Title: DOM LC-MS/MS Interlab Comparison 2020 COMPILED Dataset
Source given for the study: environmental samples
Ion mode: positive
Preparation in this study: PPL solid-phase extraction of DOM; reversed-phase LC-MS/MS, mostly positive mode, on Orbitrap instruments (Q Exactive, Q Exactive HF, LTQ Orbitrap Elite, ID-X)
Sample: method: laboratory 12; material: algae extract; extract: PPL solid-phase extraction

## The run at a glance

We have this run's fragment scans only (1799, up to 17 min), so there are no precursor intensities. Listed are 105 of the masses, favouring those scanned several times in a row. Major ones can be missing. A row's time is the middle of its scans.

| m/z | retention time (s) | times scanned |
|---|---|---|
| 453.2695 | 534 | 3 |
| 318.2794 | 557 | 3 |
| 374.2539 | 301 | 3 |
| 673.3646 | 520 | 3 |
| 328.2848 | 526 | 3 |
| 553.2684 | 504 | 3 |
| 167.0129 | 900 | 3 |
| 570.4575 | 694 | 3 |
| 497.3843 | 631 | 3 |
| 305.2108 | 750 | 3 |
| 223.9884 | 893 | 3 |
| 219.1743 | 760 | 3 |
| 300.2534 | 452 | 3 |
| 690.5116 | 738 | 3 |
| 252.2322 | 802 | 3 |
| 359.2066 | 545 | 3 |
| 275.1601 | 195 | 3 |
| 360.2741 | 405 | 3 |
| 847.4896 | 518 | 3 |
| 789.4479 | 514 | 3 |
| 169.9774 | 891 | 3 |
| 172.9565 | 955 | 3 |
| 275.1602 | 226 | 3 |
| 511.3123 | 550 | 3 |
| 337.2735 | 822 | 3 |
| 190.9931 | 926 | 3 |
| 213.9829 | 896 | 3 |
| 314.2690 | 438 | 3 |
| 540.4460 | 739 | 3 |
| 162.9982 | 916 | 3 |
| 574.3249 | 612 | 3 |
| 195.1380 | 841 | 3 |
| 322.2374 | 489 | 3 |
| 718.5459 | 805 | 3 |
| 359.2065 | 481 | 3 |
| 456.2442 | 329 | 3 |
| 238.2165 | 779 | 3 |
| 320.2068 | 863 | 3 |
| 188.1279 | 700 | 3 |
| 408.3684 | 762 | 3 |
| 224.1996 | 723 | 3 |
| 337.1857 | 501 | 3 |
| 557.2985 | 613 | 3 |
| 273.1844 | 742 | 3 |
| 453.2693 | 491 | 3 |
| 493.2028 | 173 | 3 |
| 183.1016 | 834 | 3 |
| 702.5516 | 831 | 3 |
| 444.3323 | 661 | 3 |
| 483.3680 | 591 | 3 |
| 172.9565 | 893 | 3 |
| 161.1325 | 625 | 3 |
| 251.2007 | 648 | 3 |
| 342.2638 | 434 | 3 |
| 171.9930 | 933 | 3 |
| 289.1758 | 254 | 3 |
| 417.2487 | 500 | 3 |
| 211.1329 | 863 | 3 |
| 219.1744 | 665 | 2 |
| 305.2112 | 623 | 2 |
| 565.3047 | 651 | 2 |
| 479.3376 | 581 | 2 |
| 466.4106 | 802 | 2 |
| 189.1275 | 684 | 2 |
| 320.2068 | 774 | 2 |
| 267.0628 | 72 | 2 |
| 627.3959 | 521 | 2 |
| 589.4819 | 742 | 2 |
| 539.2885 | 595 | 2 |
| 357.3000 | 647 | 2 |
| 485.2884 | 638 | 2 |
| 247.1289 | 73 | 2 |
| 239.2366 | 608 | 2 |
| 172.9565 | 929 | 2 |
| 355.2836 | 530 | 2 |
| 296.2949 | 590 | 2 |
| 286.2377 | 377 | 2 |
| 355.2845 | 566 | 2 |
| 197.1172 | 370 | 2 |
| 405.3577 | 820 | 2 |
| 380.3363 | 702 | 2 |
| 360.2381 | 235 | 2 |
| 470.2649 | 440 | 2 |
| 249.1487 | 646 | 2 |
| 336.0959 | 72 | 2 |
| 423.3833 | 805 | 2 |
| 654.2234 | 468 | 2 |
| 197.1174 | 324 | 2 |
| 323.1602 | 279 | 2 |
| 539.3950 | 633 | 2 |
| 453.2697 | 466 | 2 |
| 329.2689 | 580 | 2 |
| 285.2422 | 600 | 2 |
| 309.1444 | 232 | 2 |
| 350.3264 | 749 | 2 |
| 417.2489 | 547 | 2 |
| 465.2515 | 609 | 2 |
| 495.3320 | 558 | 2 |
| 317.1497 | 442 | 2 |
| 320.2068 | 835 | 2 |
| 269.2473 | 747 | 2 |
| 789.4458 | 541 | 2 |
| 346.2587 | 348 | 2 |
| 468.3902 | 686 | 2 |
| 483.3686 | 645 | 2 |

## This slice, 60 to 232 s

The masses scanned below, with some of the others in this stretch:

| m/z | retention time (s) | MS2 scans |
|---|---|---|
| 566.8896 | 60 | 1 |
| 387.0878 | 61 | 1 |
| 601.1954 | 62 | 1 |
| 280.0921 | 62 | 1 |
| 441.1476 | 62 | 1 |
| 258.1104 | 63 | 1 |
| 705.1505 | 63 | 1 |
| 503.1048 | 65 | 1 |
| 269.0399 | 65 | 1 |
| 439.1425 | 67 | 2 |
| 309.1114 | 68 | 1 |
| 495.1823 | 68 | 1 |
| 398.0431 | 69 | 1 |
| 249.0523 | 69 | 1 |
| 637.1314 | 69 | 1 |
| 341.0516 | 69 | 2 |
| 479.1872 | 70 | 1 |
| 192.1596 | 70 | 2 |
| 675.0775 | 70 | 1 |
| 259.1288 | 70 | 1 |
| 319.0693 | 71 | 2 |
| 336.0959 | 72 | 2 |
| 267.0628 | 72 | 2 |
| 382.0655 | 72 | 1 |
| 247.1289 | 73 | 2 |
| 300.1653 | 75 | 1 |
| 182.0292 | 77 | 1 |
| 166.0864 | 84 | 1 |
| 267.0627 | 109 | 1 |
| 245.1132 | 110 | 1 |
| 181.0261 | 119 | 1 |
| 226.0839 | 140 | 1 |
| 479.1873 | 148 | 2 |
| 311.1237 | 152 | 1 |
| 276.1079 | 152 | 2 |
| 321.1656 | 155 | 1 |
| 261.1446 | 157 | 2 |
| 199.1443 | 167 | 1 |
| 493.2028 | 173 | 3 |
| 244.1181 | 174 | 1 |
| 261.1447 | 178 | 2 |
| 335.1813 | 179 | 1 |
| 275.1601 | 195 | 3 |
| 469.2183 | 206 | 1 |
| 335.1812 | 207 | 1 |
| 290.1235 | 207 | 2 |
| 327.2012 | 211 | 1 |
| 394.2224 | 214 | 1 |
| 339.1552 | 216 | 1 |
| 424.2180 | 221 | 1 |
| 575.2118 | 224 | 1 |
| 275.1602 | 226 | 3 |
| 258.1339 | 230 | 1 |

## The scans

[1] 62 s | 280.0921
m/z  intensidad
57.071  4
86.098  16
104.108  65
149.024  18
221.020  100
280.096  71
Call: C8H20NO6P, seen as [M+Na]+; assigned to Glycero-3-phosphocholine, C[N+](C)(C)CCOP(=O)([O-])OCC(O)CO. (p = 0.97).
Assigned peaks:
  57.071 C4H9+
  86.098 C5H12N+
  104.108 C5H14NO+ choline
  221.020 C5H11NaO6P+ (piece *CCOP(=O)([O-])OCC(O)CO)
  280.096 precursor
Chance of each structure for C8H20NO6P [M+Na]+:
  Glycero-3-phosphocholine, C[N+](C)(C)CCOP(=O)([O-])OCC(O)CO (0.97)
  other (0.03)

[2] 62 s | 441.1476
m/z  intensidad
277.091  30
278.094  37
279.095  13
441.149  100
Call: Ion formula probably C20H23F2N2O7+. (p = 0.54).
Assigned peaks:
  277.091 C12H15F2O5+
  441.149 precursor
Chance of each structure for C20H22F2N2O7 [M+H]+:
  CCOC(=O)C(C)OC(=O)C1=C(C)NC(C)=C([N+](=O)[O-])C1c1ccccc1OC(F)F (0.27)
  other (0.73)

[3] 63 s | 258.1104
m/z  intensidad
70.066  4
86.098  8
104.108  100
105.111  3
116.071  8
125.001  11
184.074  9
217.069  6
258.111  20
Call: Comes out with scan 1, and together they fit one molecule, C8H20NO6P, as [M+Na]+ there and [M+H]+ here. Glycero-3-phosphocholine, C8H20NO6P, [M+H]+, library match (level 2). SMILES C[N+](C)(C)CCOP(=O)([O-])OCC(O)CO.
Assigned peaks:
  86.098 C5H12N+
  104.108 C5H14NO+
  125.001 C2H6O4P+
  184.074 C5H15NO4P+ (loss of C3H6O2)
  258.111 precursor

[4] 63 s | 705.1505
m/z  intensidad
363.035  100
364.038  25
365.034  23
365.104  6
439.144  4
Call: Formula candidates: C20H37N2O23S+ 0.50; C22H34N4O20P+ 0.50. If C20H37N2O23S+: assigned ions: 365.104 C13H21N2O8S+, 365.034 C7H13N2O15+. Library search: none.

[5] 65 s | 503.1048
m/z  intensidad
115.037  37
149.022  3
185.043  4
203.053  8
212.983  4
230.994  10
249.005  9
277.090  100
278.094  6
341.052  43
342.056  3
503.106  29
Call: Ion C15H28NaO15S+, likely [M+Na]+ of C15H28O15S; structure open.

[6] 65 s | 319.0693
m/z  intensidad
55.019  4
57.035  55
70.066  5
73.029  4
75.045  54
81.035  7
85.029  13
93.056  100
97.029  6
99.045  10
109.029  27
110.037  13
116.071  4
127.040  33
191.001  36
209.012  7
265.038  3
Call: Tentatively O=S(=O)(O)CC1OC(OCC(O)CO)C(O)C(O)C1O or a related isomer (C9H18O10S, [M+H]+). (p = 0.52). Class: Glycerolipids.
Assigned peaks:
  57.035 C3H5O+
  75.045 C3H7O2+
  81.035 C5H5O+
  85.029 C4H5O2+
  93.056 C3H9O3+
  97.029 C5H5O2+
  99.045 C5H7O2+
  109.029 C6H5O2+
  110.037 C6H6O2+•
  127.040 C6H7O3+
  191.001 C6H7O5S+
Chance of each structure for C9H18O10S [M+H]+:
  O=S(=O)(O)CC1OC(OCC(O)CO)C(O)C(O)C1O (0.42)
  O=S(=O)(O)CC1OC(OC(CO)CO)C(O)C(O)C1O (0.12)
  other (0.46)

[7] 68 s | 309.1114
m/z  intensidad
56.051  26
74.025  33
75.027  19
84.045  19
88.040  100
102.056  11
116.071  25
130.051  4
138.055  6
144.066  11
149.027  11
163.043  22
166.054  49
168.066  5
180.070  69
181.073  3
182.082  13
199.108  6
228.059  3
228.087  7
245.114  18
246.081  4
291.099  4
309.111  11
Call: Ion C11H21N2O6S+, likely [M+H]+ of C11H20N2O6S; structure open. (p = 0.98).
Assigned peaks:
  56.051 C3H6N+
  74.025 C2H4NO2+
  75.027 C3H7S+
  84.045 C4H6NO+
  88.040 C3H6NO2+
  102.056 C4H8NO2+
  116.071 C5H10NO2+
  138.055 C7H8NO2+
  144.066 C6H10NO3+
  149.027 C5H9O3S+
  163.043 C6H11O3S+
  166.054 C5H12NO3S+
  168.066 C8H10NO3+
  180.070 C6H14NO3S+
  182.082 C9H12NO3+
  309.111 precursor

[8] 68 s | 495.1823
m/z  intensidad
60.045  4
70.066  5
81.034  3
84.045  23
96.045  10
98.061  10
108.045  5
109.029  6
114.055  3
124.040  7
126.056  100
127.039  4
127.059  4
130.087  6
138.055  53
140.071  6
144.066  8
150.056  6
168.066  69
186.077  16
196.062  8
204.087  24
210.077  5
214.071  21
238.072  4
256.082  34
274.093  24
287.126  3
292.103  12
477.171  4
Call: The ion is C19H31N2O13+. (p = 0.99).
Assigned peaks:
  70.066 C4H8N+
  84.045 C4H6NO+
  96.045 C5H6NO+
  98.061 C5H8NO+
  108.045 C6H6NO+
  109.029 C6H5O2+
  124.040 C6H6NO2+
  126.056 C6H8NO2+
  130.087 C6H12NO2+
  138.055 C7H8NO2+
  140.071 C7H10NO2+
  144.066 C6H10NO3+
  150.056 C8H8NO2+
  168.066 C8H10NO3+
  186.077 C8H12NO4+
  196.062 C9H10NO4+
  204.087 C8H14NO5+
  210.077 C10H12NO4+
  256.082 C11H14NO6+

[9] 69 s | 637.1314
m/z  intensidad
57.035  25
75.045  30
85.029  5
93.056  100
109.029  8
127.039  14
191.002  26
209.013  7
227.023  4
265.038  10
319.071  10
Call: Comes out with scan 6, and together they fit one molecule, C9H18O10S, as [M+H]+ there and [2M+H]+ here. So this ion is probably C18H37O20S2+.
Assigned peaks:
  57.035 C3H5O+
  75.045 C3H7O2+
  85.029 C4H5O2+
  93.056 C3H9O3+
  109.029 C6H5O2+
  127.039 C6H7O3+
  191.002 C6H7O5S+
  209.013 C6H9O6S+
  265.038 C9H13O7S+
  319.071 C9H19O10S+

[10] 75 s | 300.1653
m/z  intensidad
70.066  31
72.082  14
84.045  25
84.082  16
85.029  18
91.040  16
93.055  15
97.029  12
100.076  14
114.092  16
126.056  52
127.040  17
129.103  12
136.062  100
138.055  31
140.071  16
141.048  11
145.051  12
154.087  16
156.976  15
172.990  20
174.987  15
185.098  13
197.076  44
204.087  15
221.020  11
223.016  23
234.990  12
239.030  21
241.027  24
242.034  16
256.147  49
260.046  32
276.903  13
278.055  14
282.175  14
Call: Low-mass fragments fit 136.062 C5H6N5+, 127.040 C6H7O3+, 126.056 C6H8NO2+, 114.092 C6H12NO+, 100.076 C5H10NO+, 97.029 C5H5O2+, 93.055 C3H9O3+, 91.040 C3H7O3+, 85.029 C4H5O2+, 84.082 C5H10N+, 84.045 C4H6NO+, 72.082 C4H10N+, 70.066 C4H8N+. Possible markers: 136.062 (protonated adenine), 84.082 (lysine or pipecolate immonium), 84.045 (glutamate or glutamine fragment). No formula scored well. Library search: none.

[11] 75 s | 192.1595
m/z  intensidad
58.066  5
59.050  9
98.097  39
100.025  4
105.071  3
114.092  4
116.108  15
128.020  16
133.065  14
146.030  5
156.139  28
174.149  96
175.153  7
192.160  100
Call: Level 3: C9H21NO3 | [M+H]+ | Triisopropanolamine or isomer | CC(O)CN(CC(C)O)CC(C)O.
Assigned peaks:
  59.050 C3H7O+
  98.097 C6H12N+
  114.092 C6H12NO+
  116.108 C6H14NO+ (loss of C3H8O2)
  156.139 C9H18NO+ (loss of 2 H2O)
  174.149 C9H20NO2+ (loss of H2O)
  192.160 precursor

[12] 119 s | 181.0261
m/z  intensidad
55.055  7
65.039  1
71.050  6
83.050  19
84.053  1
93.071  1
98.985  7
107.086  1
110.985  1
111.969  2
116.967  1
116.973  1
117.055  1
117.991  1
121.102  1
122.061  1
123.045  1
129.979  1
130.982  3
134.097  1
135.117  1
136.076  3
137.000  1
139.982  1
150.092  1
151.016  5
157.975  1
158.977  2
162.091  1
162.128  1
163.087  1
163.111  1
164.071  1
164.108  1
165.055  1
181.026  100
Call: Ion formula probably C5H10O5P+. (p = 0.63).
Assigned peaks:
  55.055 C4H7+
  65.039 C5H5+
  71.050 C4H7O+
  83.050 C5H7O+ (loss of H3PO4)
  98.985 H4O4P+ (loss of C5H6O)
  151.016 C4H8O4P+ (loss of CH2O)
  181.026 precursor

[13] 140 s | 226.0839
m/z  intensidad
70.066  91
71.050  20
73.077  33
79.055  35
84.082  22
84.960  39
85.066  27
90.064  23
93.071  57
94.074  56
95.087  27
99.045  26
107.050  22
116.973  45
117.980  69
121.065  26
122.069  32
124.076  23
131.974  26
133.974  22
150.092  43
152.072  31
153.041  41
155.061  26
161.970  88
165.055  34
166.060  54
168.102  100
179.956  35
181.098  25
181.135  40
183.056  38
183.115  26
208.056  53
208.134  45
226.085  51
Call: Ion formula probably C12H13NNaO2+. Another ion of the same compound would help confirm this.

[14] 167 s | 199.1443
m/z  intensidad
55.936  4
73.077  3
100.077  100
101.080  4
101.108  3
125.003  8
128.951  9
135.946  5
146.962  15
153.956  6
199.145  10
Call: The ion is C10H19N2O2+. (p = 0.98).
Assigned peaks:
  100.077 C5H10NO+ (loss of C5H9NO)
  199.145 precursor

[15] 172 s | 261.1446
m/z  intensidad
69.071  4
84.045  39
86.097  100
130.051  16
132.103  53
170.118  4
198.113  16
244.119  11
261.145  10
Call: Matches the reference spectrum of gamma-Glutamylleucine. Formula C11H20N2O5, ion [M+H]+, structure CC(C)CC(NC(=O)CCC(N)C(=O)O)C(=O)O. A positional isomer or stereoisomer could give the same spectrum.
Assigned peaks:
  84.045 C4H6NO+
  86.097 C5H12N+
  130.051 C5H8NO3+
  132.103 C6H14NO2+
  170.118 C9H16NO2+ (loss of C2H5NO3)
  198.113 C10H16NO3+ (loss of CH5NO2)
  244.119 C11H18NO5+ (loss of NH3)
  261.145 precursor

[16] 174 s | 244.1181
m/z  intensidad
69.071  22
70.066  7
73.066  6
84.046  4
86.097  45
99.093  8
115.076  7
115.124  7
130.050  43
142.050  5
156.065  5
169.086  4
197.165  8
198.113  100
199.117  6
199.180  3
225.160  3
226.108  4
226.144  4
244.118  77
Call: Elutes with scan 15, and together they fit one molecule, C11H20N2O5, as [M+H]+ there and [M+H-NH3]+ here. That would make the ion C11H18NO5+.
Assigned peaks:
  69.071 C5H9+
  70.066 C4H8N+
  73.066 C4H9O+
  84.046 C4H6NO+
  86.097 C5H12N+
  115.076 C6H11O2+
  130.050 C5H8NO3+
  142.050 C6H8NO3+
  198.113 C10H16NO3+ (loss of CH2O2)
  244.118 precursor

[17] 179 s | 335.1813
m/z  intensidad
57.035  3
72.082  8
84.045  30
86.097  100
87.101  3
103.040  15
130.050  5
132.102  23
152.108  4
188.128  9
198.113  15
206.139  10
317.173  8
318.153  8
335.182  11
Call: The ion is C14H27N2O7+. (p = 0.99). Class: Carboxylic acids and derivatives.
Assigned peaks:
  72.082 C4H10N+
  84.045 C4H6NO+
  86.097 C5H12N+
  103.040 C4H7O3+
  130.050 C5H8NO3+
  132.102 C6H14NO2+
  188.128 C9H18NO3+
  198.113 C10H16NO3+
  206.139 C9H20NO4+
  317.173 C14H25N2O6+ (loss of H2O)
  335.182 precursor

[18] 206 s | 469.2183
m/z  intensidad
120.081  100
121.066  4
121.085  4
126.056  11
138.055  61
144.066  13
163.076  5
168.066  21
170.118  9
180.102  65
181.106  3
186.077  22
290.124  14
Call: Low-mass fragments fit 144.066 C6H10NO3+, 126.056 C6H8NO2+, 120.081 C8H10N+. Possible markers: 120.081 (phenylalanine immonium). No formula scored well. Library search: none.

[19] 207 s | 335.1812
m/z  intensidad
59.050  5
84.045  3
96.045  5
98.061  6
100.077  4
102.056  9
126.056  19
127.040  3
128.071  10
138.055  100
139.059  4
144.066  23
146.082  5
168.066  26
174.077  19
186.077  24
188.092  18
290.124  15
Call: Ion formula probably C14H27N2O7+. (p = 0.77). Class: Organooxygen compounds.
Assigned peaks:
  59.050 C3H7O+
  96.045 C5H6NO+
  98.061 C5H8NO+
  102.056 C4H8NO2+
  126.056 C6H8NO2+
  128.071 C6H10NO2+
  138.055 C7H8NO2+
  144.066 C6H10NO3+
  146.082 C6H12NO3+
  168.066 C8H10NO3+
  174.077 C7H12NO4+
  186.077 C8H12NO4+
  188.092 C8H14NO4+

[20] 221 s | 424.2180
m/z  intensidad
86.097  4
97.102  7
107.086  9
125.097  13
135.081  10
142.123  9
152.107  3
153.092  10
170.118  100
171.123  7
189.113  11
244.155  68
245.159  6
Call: Ion C18H34NO10+, likely [M+H]+ of C18H33NO10; structure open. (p = 0.96).
Assigned peaks:
  86.097 C5H12N+
  97.102 C7H13+
  107.086 C8H11+
  135.081 C9H11O+
  142.123 C8H16NO+
  153.092 C9H13O2+
  170.118 C9H16NO2+
  189.113 C9H17O4+

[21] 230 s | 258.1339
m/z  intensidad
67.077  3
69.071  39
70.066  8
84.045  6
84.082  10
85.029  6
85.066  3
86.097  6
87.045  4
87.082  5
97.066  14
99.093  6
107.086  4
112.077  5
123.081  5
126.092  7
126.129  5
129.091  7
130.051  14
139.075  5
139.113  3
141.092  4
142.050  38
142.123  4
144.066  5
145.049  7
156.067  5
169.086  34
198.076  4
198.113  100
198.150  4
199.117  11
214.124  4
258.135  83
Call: The ion is C12H20NO5+. (p = 0.99).
Assigned peaks:
  69.071 C5H9+
  70.066 C4H8N+
  84.045 C4H6NO+
  84.082 C5H10N+
  85.029 C4H5O2+
  86.097 C5H12N+
  87.045 C4H7O2+
  87.082 C5H11O+
  97.066 C6H9O+
  107.086 C8H11+
  112.077 C6H10NO+
  126.092 C7H12NO+
  126.129 C8H16N+
  129.091 C7H13O2+
  130.051 C5H8NO3+
  142.050 C6H8NO3+
  144.066 C6H10NO3+
  156.067 C7H10NO3+
  169.086 C9H13O3+ (loss of C3H7NO2)
  198.113 C10H16NO3+ (loss of C2H4O2)
  258.135 precursor

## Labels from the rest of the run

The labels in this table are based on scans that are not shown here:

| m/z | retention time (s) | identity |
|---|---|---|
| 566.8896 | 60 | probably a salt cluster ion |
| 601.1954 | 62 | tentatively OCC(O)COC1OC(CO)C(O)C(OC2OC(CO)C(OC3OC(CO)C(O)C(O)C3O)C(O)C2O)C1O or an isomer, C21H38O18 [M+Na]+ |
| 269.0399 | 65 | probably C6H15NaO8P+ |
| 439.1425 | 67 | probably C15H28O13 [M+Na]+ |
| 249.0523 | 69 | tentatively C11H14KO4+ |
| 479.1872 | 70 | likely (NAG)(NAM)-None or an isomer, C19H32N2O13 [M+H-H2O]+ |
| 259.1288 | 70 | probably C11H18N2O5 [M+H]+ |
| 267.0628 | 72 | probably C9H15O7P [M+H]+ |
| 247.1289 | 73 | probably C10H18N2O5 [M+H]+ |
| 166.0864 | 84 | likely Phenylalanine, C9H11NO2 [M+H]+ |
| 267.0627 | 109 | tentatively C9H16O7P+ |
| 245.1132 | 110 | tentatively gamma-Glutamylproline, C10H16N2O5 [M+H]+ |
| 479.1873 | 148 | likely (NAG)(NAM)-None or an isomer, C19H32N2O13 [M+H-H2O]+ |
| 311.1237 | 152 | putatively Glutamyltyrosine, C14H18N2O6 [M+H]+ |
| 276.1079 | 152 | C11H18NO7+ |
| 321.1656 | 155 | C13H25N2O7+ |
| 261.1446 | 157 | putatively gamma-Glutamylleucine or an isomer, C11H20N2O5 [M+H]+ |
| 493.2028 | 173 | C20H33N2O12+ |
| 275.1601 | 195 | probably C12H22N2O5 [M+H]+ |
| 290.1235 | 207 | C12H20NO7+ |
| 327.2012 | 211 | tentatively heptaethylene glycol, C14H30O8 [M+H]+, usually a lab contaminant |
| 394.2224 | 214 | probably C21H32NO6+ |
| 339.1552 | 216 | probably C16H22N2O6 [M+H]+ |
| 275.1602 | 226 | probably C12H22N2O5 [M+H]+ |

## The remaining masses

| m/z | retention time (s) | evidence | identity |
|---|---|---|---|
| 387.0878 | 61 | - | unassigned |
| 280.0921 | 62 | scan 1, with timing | probably [M+Na]+ of the molecule that gives 258.1104 (putatively Glycero-3-phosphocholine) |
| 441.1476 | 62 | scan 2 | tentatively C20H23F2N2O7+ |
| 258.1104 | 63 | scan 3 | putatively Glycero-3-phosphocholine, C8H20NO6P [M+H]+ |
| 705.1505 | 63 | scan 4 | unassigned |
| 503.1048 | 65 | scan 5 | probably C15H28O15S [M+Na]+ |
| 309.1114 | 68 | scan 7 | probably C11H20N2O6S [M+H]+ |
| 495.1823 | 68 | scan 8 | C19H31N2O13+ |
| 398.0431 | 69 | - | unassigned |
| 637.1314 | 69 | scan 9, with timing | probably [2M+H]+ of the molecule that gives 319.0693 (tentatively O=S(=O)(O)CC1OC(OCC(O)CO)C(O)C(O)C1O or an isomer) |
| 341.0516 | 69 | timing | probably [M+Na]+ of the molecule that gives 319.0693 (tentatively O=S(=O)(O)CC1OC(OCC(O)CO)C(O)C(O)C1O or an isomer) |
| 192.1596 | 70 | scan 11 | tentatively Triisopropanolamine or an isomer, C9H21NO3 [M+H]+, usually a lab contaminant |
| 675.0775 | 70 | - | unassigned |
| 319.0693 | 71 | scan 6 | tentatively O=S(=O)(O)CC1OC(OCC(O)CO)C(O)C(O)C1O or an isomer, C9H18O10S [M+H]+ |
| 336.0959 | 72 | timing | probably [M+NH4]+ of the molecule that gives 319.0693 (tentatively O=S(=O)(O)CC1OC(OCC(O)CO)C(O)C(O)C1O or an isomer) |
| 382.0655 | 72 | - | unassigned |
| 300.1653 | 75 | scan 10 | unassigned |
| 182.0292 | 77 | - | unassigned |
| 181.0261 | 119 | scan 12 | tentatively C5H10O5P+ |
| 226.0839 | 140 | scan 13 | tentatively C12H13NNaO2+ |
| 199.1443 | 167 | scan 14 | C10H19N2O2+ |
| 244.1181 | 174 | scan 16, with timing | probably [M+H-NH3]+ of the molecule that gives 261.1447 (putatively gamma-Glutamylleucine or an isomer) |
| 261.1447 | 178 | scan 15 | putatively gamma-Glutamylleucine or an isomer, C11H20N2O5 [M+H]+ |
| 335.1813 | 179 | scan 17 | C14H27N2O7+ |
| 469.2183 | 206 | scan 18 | unassigned |
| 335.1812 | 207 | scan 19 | tentatively C14H27N2O7+ |
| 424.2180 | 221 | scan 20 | probably C18H33NO10 [M+H]+ |
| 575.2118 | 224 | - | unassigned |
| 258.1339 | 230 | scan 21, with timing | probably [M+H-NH3]+ of the molecule that gives 275.1602 (C12H22N2O5) |

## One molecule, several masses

- At 63 s, 2 masses probably come from one molecule, putatively Glycero-3-phosphocholine (C8H20NO6P): 258.1104 [M+H]+ and 280.0921 [M+Na]+.
- At 71 s, 4 masses probably come from one molecule, tentatively O=S(=O)(O)CC1OC(OCC(O)CO)C(O)C(O)C1O or an isomer (C9H18O10S): 319.0693 [M+H]+, 341.0516 [M+Na]+, 336.0959 [M+NH4]+ and 637.1314 [2M+H]+.
- At 178 s, 2 masses probably come from one molecule, putatively gamma-Glutamylleucine or an isomer (C11H20N2O5): 261.1447 [M+H]+ and 244.1181 [M+H-NH3]+.
- At 226 s, 2 masses probably come from one molecule, C12H22N2O5: 275.1602 [M+H]+ and 258.1339 [M+H-NH3]+.